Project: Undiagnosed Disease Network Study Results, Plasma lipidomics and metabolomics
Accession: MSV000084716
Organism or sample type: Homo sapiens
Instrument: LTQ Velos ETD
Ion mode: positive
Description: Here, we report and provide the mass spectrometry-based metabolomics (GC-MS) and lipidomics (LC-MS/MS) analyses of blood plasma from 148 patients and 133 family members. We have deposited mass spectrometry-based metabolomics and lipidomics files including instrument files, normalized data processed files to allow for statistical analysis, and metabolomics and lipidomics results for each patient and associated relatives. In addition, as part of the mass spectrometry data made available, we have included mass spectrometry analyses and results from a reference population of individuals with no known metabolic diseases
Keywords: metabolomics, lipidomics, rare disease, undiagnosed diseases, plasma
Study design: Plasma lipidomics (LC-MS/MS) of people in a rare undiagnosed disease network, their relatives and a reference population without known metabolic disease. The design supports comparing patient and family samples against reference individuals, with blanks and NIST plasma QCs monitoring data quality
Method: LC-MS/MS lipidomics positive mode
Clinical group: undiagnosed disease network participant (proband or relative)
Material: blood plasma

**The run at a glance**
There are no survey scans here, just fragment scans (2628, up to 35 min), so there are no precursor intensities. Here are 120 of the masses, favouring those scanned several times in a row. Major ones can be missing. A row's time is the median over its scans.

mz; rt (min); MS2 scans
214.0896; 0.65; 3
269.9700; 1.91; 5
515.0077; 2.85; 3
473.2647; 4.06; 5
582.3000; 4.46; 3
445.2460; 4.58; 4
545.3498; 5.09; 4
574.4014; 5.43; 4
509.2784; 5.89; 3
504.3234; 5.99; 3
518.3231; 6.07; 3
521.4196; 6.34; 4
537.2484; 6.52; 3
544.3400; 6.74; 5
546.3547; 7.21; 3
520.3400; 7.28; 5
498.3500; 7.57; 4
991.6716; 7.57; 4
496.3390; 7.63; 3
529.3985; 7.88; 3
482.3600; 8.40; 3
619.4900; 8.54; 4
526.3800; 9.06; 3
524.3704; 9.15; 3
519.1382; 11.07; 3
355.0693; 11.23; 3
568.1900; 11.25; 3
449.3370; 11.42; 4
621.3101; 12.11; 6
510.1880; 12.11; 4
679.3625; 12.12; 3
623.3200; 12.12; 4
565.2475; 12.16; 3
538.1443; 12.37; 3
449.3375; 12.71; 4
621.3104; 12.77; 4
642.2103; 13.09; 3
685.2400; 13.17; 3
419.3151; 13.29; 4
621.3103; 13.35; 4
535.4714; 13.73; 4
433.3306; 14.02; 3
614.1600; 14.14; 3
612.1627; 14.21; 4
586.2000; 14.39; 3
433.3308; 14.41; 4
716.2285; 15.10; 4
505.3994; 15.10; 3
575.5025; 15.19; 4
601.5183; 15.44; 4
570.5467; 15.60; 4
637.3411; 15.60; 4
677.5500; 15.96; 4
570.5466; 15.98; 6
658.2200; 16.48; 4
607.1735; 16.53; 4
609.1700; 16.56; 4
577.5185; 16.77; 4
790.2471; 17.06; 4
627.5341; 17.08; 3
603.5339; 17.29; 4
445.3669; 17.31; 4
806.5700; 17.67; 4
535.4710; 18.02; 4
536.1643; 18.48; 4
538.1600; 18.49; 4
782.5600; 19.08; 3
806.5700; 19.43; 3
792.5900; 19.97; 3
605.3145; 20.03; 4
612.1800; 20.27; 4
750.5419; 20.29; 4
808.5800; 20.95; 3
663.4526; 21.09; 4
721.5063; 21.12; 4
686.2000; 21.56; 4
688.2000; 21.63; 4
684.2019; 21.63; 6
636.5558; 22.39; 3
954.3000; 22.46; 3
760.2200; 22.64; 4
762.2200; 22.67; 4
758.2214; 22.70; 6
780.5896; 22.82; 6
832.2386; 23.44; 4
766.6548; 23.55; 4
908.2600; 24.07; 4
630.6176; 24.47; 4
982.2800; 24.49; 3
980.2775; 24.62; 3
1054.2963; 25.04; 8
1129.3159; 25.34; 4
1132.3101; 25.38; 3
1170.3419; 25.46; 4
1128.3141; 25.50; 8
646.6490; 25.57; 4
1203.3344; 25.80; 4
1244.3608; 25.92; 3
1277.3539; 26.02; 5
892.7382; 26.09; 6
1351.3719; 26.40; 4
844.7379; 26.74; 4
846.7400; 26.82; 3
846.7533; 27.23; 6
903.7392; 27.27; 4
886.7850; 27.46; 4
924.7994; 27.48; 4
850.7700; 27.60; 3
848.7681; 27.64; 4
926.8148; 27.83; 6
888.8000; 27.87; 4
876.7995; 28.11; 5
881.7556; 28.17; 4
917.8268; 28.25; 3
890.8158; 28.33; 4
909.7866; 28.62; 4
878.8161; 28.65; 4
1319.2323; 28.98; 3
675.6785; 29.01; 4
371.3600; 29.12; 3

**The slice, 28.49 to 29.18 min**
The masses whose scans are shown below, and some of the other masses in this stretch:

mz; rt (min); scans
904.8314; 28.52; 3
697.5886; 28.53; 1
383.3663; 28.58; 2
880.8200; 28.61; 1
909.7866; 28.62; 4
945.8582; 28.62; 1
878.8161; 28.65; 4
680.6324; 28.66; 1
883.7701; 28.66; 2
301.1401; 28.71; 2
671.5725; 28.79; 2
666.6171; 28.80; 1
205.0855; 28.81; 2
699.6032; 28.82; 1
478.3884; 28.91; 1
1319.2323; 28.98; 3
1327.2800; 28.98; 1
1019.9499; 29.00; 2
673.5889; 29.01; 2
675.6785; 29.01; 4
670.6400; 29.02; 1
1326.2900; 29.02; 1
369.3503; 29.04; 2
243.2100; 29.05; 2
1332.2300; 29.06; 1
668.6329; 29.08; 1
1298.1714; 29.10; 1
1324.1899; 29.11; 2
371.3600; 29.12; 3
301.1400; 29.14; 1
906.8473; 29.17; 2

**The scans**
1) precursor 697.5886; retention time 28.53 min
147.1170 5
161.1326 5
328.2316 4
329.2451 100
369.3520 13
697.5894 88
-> Assigned product ions: 369.3520 C27H45+, 329.2451 C20H34NaO2+, 147.1170 C11H15+. C47H78NaO2+; most likely C47H78O2 as [M+Na]+. No structure assigned.

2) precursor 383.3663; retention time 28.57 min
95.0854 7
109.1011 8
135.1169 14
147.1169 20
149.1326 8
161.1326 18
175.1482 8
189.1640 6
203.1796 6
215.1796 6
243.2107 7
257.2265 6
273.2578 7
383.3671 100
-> Composition C28H47+; not identified further.

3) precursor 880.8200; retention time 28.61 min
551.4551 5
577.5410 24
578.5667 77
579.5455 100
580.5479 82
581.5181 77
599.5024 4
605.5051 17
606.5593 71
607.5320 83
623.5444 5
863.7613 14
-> Ion formula probably C55H108NO6+. The selected precursor is its M+2 isotope peak.

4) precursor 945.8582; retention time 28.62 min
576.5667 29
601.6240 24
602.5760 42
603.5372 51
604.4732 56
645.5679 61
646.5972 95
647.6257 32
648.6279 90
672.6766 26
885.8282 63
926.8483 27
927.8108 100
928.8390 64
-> Composition C59H113N2O6+; not identified further. Another ion of the same compound would help confirm this.

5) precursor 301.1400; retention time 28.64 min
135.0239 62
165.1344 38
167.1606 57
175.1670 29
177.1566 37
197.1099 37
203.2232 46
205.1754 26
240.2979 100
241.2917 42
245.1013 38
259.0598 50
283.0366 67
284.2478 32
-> Ion formula probably C16H22NaO4+. This scan alone may not settle the call. Some main peaks are unassigned, so the spectrum may be mixed.

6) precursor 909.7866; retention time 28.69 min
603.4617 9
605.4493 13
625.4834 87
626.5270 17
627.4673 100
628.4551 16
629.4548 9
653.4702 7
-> Composition C57H106NaO6+; not identified further. This scan alone may not settle the call.

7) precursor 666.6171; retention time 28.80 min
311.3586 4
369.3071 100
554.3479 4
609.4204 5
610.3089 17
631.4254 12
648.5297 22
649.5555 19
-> Ion formula probably C45H80NO2+. This scan alone may not settle the call. Some main peaks are unassigned, so the spectrum may be mixed.

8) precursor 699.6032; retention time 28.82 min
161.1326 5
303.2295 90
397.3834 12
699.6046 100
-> Peaks explained: 397.3834 C29H49+, 303.2295 C18H32NaO2+. Likely SE 29:1/18:2, CCCCCC=CCC=CCCCCCCCC(=O)OC1CCC2(C)C(=CCC3C2CCC2(C)C(C(C)CCC(CC)C(C)C)CCC32)C1 or a close isomer (C47H80O2, [M+Na]+). Class: Steroids and steroid derivatives.

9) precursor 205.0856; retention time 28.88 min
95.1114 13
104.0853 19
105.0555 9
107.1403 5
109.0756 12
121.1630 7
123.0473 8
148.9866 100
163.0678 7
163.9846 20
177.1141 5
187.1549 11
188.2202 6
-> Composition C12H13O3+; not identified further. This scan alone may not settle the call. Some main peaks are unassigned, so the spectrum may be mixed.

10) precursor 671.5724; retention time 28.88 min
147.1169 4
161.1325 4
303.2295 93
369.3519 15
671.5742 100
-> Tentatively the lipid CE 18:2 (C45H76O2, [M+Na]+).

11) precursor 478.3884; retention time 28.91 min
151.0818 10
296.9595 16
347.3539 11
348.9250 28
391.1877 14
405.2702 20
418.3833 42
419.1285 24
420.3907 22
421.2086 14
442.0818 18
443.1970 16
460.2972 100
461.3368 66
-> Ion formula probably C29H52NO4+. Some main peaks are unassigned, so the spectrum may be mixed.

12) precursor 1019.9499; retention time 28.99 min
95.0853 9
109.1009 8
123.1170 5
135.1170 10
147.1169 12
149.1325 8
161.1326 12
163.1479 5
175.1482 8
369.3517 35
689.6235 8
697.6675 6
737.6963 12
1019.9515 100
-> C72H123O2+; most likely C72H122O2 as [M+H]+. No structure assigned. This scan alone may not settle the call.
Ranked candidates for C72H122O2 [M+H]+:
- CC(C)CCCC(C)C1CCC2C3CC=C4CC(CCCCCCCCC=CCCCCCCCC(=O)OC5CCC6(C)C(=CCC7C6CCC6(C)C(C(C)CCCC(C)C)CCC76)C5)CCC4(C)C3CCC12C (0.25)
- none of these (0.75)

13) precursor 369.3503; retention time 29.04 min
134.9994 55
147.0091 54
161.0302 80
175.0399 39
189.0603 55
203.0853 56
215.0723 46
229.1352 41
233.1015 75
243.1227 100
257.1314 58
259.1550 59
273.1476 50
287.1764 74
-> Composition C27H45+; not identified further. This scan alone may not settle the call. Some main peaks are unassigned, so the spectrum may be mixed.

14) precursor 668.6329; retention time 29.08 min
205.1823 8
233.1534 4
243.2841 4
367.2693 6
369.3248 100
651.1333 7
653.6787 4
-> Composition C45H82NO2+; not identified further. This scan alone may not settle the call. Some main peaks are unassigned, so the spectrum may be mixed.

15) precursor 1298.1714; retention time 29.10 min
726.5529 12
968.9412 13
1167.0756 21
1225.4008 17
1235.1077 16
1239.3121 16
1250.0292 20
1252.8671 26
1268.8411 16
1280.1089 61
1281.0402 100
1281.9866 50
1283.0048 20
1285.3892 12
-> Ion formula probably C90H153O4+. Another ion of the same compound would help confirm this.

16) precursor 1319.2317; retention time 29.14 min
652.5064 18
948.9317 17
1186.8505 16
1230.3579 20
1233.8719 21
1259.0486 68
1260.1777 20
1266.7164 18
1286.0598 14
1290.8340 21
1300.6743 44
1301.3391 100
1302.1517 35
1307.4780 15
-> Composition C90H160NO4+; not identified further. Another ion of the same compound would help confirm this.

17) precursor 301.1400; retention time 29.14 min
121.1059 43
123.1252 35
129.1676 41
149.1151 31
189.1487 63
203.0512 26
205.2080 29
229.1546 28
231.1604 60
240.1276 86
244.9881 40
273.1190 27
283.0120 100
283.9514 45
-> Ion formula probably C16H22NaO4+. This scan alone may not settle the call.

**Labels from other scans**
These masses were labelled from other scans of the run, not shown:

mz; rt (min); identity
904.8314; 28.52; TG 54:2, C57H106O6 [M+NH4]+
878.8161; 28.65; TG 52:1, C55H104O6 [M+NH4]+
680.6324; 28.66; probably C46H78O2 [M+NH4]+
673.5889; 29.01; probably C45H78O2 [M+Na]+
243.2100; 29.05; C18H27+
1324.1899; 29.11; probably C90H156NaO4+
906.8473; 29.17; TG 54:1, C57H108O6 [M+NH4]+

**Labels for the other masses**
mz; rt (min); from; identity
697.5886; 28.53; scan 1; probably C47H78O2 [M+Na]+
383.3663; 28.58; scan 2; C28H47+
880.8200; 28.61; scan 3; perhaps an isotope peak of C55H108NO6+
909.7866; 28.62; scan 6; probably C57H106NaO6+
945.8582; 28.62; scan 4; probably C59H113N2O6+
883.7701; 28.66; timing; probably [M+Na]+ of the molecule that gives 878.8161 (TG 52:1)
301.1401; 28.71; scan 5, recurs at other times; tentatively C16H22NaO4+ (the spectrum may be mixed) (perhaps background, or a peak's tail)
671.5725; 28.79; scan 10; tentatively CE 18:2, C45H76O2 [M+Na]+
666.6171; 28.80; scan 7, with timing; probably [M+NH4]+ of the molecule that gives 671.5725 (tentatively CE 18:2)
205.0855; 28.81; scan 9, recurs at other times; probably C12H13O3+ (the spectrum may be mixed) (perhaps background, or a peak's tail)
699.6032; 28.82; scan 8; likely SE 29:1/18:2 or an isomer, C47H80O2 [M+Na]+
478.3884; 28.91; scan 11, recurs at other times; tentatively C29H52NO4+ (the spectrum may be mixed) (perhaps background, or a peak's tail)
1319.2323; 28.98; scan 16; probably C90H160NO4+
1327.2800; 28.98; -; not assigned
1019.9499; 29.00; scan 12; probably C72H122O2 [M+H]+
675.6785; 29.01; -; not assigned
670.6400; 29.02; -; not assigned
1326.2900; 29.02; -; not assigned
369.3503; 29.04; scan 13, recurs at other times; probably C27H45+ (the spectrum may be mixed) (perhaps background, or a peak's tail)
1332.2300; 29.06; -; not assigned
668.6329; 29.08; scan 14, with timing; probably [M+NH4]+ of the molecule that gives 673.5889 (C45H78O2)
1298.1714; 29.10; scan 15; tentatively C90H153O4+
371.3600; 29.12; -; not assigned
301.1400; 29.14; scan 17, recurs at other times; tentatively C16H22NaO4+ (perhaps background, or a peak's tail)

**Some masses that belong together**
- At 28.65 min, 2 masses probably come from one molecule, TG 52:1 (C55H104O6): 878.8161 [M+NH4]+ and 883.7701 [M+Na]+.
- At 28.79 min, 2 masses probably come from one molecule, tentatively CE 18:2 (C45H76O2): 671.5725 [M+Na]+ and 666.6171 [M+NH4]+.
- At 29.01 min, 2 masses probably come from one molecule, C45H78O2: 673.5889 [M+Na]+ and 668.6329 [M+NH4]+.